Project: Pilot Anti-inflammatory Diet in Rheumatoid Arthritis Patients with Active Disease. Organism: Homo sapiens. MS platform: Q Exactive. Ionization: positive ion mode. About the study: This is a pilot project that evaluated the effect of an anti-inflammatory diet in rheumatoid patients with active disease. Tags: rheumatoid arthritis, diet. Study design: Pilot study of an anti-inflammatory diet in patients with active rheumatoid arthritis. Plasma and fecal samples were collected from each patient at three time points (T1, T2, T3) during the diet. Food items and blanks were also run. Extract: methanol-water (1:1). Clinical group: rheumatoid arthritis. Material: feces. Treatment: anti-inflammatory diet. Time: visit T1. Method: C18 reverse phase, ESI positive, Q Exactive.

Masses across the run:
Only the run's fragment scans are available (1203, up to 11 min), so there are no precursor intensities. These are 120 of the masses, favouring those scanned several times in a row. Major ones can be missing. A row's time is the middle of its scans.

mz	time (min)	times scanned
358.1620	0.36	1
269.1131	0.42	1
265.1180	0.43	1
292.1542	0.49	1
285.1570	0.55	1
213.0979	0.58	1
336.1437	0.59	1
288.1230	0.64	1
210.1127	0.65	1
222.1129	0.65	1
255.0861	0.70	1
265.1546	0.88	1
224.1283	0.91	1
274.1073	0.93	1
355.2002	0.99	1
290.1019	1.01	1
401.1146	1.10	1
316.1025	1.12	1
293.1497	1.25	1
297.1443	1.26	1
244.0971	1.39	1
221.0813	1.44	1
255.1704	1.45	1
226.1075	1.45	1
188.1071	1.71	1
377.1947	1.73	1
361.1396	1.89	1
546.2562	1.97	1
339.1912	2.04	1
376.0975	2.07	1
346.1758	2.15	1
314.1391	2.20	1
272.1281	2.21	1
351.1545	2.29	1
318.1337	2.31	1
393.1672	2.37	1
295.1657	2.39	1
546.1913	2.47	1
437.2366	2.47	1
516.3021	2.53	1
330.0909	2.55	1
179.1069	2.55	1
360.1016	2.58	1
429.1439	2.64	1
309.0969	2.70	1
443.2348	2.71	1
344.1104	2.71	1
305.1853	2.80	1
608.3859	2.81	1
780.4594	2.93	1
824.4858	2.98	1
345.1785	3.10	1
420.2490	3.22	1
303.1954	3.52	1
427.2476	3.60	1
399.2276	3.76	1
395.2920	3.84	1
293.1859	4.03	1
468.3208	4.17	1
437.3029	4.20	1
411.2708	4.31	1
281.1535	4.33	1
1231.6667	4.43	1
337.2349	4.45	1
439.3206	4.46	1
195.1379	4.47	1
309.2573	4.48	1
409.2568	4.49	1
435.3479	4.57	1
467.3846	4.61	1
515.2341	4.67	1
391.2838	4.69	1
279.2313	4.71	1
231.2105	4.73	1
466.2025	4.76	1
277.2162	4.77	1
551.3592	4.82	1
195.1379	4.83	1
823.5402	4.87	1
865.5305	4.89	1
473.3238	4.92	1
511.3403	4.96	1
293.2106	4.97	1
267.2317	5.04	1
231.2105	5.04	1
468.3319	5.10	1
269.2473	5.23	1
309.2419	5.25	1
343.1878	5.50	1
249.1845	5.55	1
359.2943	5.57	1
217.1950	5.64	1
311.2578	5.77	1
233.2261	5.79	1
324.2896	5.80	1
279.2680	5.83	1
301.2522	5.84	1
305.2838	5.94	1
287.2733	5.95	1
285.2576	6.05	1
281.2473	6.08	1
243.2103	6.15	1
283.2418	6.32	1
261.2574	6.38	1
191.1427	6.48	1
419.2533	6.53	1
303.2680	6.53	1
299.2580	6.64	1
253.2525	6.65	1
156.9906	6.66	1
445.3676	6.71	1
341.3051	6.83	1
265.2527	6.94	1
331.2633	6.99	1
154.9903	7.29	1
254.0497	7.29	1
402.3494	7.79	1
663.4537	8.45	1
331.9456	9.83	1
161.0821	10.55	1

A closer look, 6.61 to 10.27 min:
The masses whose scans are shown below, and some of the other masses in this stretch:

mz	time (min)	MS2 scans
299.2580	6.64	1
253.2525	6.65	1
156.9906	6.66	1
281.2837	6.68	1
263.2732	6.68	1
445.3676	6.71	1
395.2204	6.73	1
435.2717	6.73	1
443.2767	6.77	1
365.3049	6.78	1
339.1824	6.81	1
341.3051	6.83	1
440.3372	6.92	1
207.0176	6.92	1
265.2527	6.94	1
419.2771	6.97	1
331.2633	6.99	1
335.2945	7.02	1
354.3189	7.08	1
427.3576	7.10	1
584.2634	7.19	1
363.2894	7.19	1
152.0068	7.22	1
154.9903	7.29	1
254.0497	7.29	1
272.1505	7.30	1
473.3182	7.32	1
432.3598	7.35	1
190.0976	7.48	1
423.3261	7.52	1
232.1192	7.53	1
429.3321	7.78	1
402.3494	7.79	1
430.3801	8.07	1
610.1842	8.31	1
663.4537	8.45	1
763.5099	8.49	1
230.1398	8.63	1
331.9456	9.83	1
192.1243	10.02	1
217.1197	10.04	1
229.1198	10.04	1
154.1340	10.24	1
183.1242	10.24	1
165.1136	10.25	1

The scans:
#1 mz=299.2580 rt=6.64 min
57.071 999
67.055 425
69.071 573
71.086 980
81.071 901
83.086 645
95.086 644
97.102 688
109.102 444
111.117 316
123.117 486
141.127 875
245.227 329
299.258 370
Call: Composition C18H35O3+; not identified further.
Peak assignments:
  57.071 = C4H9+
  67.055 = C5H7+
  69.071 = C5H9+
  71.086 = C5H11+
  81.071 = C6H9+
  83.086 = C6H11+
  95.086 = C7H11+
  97.102 = C7H13+
  109.102 = C8H13+
  111.117 = C8H15+
  123.117 = C9H15+
  141.127 = C9H17O+
  245.227 = C18H29+ loss of 3 H2O
  299.258 = C18H35O3+ (precursor)

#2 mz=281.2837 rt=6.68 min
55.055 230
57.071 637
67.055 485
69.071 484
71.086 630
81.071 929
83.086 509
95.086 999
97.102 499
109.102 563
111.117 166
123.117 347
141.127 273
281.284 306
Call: Composition C19H37O+; not identified further.
Peak assignments:
  55.055 = C4H7+
  57.071 = C4H9+
  67.055 = C5H7+
  69.071 = C5H9+
  71.086 = C5H11+
  81.071 = C6H9+
  83.086 = C6H11+
  95.086 = C7H11+
  97.102 = C7H13+
  109.102 = C8H13+
  111.117 = C8H15+
  123.117 = C9H15+
  141.127 = C9H17O+
  281.284 = C19H37O+ (precursor)

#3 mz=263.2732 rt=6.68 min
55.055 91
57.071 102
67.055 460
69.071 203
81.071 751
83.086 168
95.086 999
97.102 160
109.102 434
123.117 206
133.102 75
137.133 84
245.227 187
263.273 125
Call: Composition C19H35+; not identified further.
Peak assignments:
  55.055 = C4H7+
  57.071 = C4H9+
  67.055 = C5H7+
  69.071 = C5H9+
  81.071 = C6H9+
  83.086 = C6H11+
  95.086 = C7H11+
  97.102 = C7H13+
  109.102 = C8H13+
  123.117 = C9H15+
  137.133 = C10H17+
  263.273 = C19H35+ (precursor)

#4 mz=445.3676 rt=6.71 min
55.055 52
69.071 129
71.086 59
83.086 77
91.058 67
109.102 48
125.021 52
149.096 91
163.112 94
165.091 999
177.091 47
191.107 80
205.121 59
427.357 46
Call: Composition C29H49O3+; not identified further.
Peak assignments:
  55.055 = C4H7+
  69.071 = C5H9+
  71.086 = C5H11+
  83.086 = C6H11+
  109.102 = C8H13+
  149.096 = C10H13O+
  163.112 = C11H15O+
  165.091 = C10H13O2+
  177.091 = C11H13O2+
  191.107 = C12H15O2+
  427.357 = C29H47O2+ loss of H2O

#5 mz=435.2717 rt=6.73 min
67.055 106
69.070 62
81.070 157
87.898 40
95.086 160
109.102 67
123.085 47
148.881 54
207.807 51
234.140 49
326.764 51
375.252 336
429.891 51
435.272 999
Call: Likely formula C23H40O6 ([M+Na]+, ion C23H40NaO6+).
Peak assignments:
  67.055 = C5H7+
  69.070 = C5H9+
  81.070 = C6H9+
  95.086 = C7H11+
  109.102 = C8H13+
  375.252 = C21H36NaO4+ loss of C2H4O2
  435.272 = C23H40NaO6+ (precursor)
Candidates for C23H40O6 [M+Na]+, with the chance of each:
  2,4-diacetyloxyheptadec-16-enyl acetate, C=CCCCCCCCCCCCC(CC(COC(C)=O)OC(C)=O)OC(C)=O: 0.23
  none of these: 0.77

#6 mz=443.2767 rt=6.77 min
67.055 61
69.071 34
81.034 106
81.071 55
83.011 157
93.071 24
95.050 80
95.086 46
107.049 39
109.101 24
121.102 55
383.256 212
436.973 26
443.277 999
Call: Likely formula C25H40O5 ([M+Na]+, ion C25H40NaO5+).
Peak assignments:
  67.055 = C5H7+
  69.071 = C5H9+
  81.034 = C5H5O+
  81.071 = C6H9+
  83.011 = C2H4NaO2+
  93.071 = C7H9+
  95.050 = C6H7O+
  95.086 = C7H11+
  107.049 = C7H7O+
  109.101 = C8H13+
  121.102 = C9H13+
  383.256 = C23H36NaO3+ loss of C2H4O2
  443.277 = C25H40NaO5+ (precursor)

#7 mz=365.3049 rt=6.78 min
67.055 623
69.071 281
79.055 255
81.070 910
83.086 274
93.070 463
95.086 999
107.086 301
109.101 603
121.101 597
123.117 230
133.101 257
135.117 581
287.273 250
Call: Composition C23H41O3+; not identified further.
Peak assignments:
  67.055 = C5H7+
  69.071 = C5H9+
  79.055 = C6H7+
  81.070 = C6H9+
  83.086 = C6H11+
  93.070 = C7H9+
  95.086 = C7H11+
  107.086 = C8H11+
  109.101 = C8H13+
  121.101 = C9H13+
  123.117 = C9H15+
  133.101 = C10H13+
  135.117 = C10H15+
  287.273 = C21H35+ loss of C2H6O3

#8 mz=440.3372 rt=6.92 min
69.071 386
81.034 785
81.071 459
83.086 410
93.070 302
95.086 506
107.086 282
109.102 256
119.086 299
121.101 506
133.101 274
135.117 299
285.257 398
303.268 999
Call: Likely formula C25H42O5 ([M+NH4]+, ion C25H46NO5+). Likely class: Fatty Acyls.
Peak assignments:
  69.071 = C5H9+
  81.034 = C5H5O+
  81.071 = C6H9+
  83.086 = C6H11+
  93.070 = C7H9+
  95.086 = C7H11+
  107.086 = C8H11+
  109.102 = C8H13+
  119.086 = C9H11+
  121.101 = C9H13+
  133.101 = C10H13+
  135.117 = C10H15+
  303.268 = C21H35O+

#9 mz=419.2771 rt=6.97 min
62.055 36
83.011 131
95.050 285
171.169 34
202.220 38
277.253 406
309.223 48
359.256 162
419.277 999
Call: Likely formula C23H40O5 ([M+Na]+, ion C23H40NaO5+).
Peak assignments:
  83.011 = C2H4NaO2+
  95.050 = C6H7O+
  277.253 = C19H33O+
  309.223 = C22H29O+
  359.256 = C21H36NaO3+ loss of C2H4O2
  419.277 = C23H40NaO5+ (precursor)

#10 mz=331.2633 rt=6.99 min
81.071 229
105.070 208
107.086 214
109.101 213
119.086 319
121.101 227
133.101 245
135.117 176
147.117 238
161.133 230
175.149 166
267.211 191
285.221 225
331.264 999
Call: Composition C22H35O2+; not identified further.
Peak assignments:
  81.071 = C6H9+
  105.070 = C8H9+
  107.086 = C8H11+
  109.101 = C8H13+
  119.086 = C9H11+
  121.101 = C9H13+
  133.101 = C10H13+
  135.117 = C10H15+
  147.117 = C11H15+
  161.133 = C12H17+
  175.149 = C13H19+
  267.211 = C20H27+
  285.221 = C20H29O+ loss of C2H6O
  331.264 = C22H35O2+ (precursor)

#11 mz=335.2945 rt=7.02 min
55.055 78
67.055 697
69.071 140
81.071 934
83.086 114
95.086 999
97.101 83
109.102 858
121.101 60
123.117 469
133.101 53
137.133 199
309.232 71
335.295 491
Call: Composition C22H39O2+; not identified further. Likely class: Fatty Acyls.
Peak assignments:
  55.055 = C4H7+
  67.055 = C5H7+
  69.071 = C5H9+
  81.071 = C6H9+
  83.086 = C6H11+
  95.086 = C7H11+
  97.101 = C7H13+
  109.102 = C8H13+
  121.101 = C9H13+
  123.117 = C9H15+
  133.101 = C10H13+
  137.133 = C10H17+
  335.295 = C22H39O2+ (precursor)

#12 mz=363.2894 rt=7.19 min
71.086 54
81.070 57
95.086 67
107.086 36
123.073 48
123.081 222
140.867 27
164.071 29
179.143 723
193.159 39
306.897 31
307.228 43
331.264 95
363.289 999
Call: Precursor ion composition C23H39O3+; no structure assigned.
Peak assignments:
  71.086 = C5H11+
  81.070 = C6H9+
  95.086 = C7H11+
  107.086 = C8H11+
  123.081 = C8H11O+
  179.143 = C12H19O+
  193.159 = C13H21O+
  307.228 = C19H31O3+ loss of C4H8
  331.264 = C22H35O2+ loss of CH4O
  363.289 = C23H39O3+ (precursor)

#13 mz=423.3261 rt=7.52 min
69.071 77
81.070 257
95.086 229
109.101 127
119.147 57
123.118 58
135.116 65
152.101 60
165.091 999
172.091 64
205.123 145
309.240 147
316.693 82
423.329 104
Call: Composition C29H43O2+; not identified further. Likely class: Prenol lipids.
Peak assignments:
  69.071 = C5H9+
  81.070 = C6H9+
  95.086 = C7H11+
  109.101 = C8H13+
  123.118 = C9H15+
  165.091 = C10H13O2+
  205.123 = C13H17O2+
  423.329 = C29H43O2+ (precursor)
Candidates, with the chance of each:
  CC(C)=CCCC(C)=CC=CC(C)=CCCC1(C)CCc2c(C)c(O)c(C)c(C)c2O1 as [M+H]+: 0.22
  Vatiquinone, CC(C)=CCCC(C)=CCCC(C)=CCCC(C)(O)CCC1=C(C)C(=O)C(C)=C(C)C1=O as [M+H-H2O]+: 0.21
  none of these: 0.57

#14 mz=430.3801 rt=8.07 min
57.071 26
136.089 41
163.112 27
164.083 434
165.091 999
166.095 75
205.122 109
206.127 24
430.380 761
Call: Ranked ion formulas (unconfirmed): C25H53NO2P+ 0.09. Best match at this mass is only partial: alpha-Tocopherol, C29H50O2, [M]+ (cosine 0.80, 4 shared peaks).

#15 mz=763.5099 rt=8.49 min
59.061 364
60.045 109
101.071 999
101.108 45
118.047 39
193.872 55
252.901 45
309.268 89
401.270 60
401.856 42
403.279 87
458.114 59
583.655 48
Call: Low-mass fragments fit 101.071 C4H9N2O+, 60.045 C2H6NO+, 59.061 C2H7N2+.

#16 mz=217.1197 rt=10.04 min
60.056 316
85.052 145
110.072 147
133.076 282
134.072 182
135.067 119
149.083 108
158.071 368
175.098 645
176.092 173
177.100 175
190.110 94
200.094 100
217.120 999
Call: Likely formula C10H12N6 ([M+H]+, ion C10H13N6+).
Peak assignments:
  110.072 = C5H8N3+
  133.076 = C8H9N2+ loss of C2H4N4
  134.072 = C7H8N3+ loss of C3H5N3
  135.067 = C6H7N4+ loss of C4H6N2
  149.083 = C7H9N4+ loss of C3H4N2
  158.071 = C9H8N3+ loss of CH5N3
  175.098 = C9H11N4+ loss of CH2N2
  190.110 = C9H12N5+ loss of HCN
  200.094 = C10H10N5+ loss of NH3
  217.120 = C10H13N6+ (precursor)
Candidates for C10H12N6 [M+H]+, with the chance of each:
  2-N-(4-methylphenyl)-1,3,5-triazine-2,4,6-triamine, Cc1ccc(Nc2nc(N)nc(N)n2)cc1: 0.10
  2-N-(3-methylphenyl)-1,3,5-triazine-2,4,6-triamine, Cc1cccc(Nc2nc(N)nc(N)n2)c1: 0.04
  none of these: 0.86

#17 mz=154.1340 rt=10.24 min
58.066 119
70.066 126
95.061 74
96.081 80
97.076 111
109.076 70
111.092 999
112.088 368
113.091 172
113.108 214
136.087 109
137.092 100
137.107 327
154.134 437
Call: Likely formula C8H15N3 ([M+H]+, ion C8H16N3+).
Peak assignments:
  58.066 = C3H8N+ loss of C5H8N2
  70.066 = C4H8N+ loss of C4H8N2
  95.061 = C5H7N2+ loss of C3H9N
  96.081 = C6H10N+ loss of C2H6N2
  97.076 = C5H9N2+ loss of C3H7N
  109.076 = C6H9N2+ loss of C2H7N
  111.092 = C6H11N2+ loss of C2H5N
  112.088 = C5H10N3+ loss of C3H6
  113.108 = C6H13N2+ loss of C2H3N
  137.107 = C8H13N2+ loss of NH3
  154.134 = C8H16N3+ (precursor)

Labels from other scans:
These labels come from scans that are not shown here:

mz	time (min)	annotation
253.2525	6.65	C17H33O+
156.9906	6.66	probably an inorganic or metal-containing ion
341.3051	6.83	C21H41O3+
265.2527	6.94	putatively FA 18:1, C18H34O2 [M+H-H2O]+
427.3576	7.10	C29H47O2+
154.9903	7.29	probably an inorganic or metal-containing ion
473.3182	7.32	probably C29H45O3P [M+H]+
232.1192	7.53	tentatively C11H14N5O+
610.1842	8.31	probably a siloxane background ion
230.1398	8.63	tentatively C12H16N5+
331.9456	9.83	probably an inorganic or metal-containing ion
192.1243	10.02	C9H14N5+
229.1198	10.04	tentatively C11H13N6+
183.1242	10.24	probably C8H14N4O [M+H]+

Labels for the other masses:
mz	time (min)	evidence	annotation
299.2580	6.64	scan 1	C18H35O3+
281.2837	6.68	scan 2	C19H37O+
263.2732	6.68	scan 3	C19H35+
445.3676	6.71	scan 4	C29H49O3+
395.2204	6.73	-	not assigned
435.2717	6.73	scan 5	probably C23H40O6 [M+Na]+
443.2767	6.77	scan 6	probably C25H40O5 [M+Na]+
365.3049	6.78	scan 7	C23H41O3+
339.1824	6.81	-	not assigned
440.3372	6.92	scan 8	probably C25H42O5 [M+NH4]+
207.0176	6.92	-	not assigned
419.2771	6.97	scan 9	probably C23H40O5 [M+Na]+
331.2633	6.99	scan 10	C22H35O2+
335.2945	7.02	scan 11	C22H39O2+
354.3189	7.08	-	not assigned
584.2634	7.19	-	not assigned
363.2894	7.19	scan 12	C23H39O3+
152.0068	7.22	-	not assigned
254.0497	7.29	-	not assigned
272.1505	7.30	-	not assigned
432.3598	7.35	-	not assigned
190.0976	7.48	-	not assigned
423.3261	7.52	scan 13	C29H43O2+
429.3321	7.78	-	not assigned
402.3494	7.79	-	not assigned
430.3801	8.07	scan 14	not assigned
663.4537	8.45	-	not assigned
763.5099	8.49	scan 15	not assigned
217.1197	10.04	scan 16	probably C10H12N6 [M+H]+
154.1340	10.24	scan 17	probably C8H15N3 [M+H]+
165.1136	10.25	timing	probably [M+H-H2O]+ of the molecule that gives 183.1242 (C8H14N4O)

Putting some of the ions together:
- At 10.24 min, 2 masses probably come from one molecule, C8H14N4O: 183.1242 [M+H]+ and 165.1136 [M+H-H2O]+.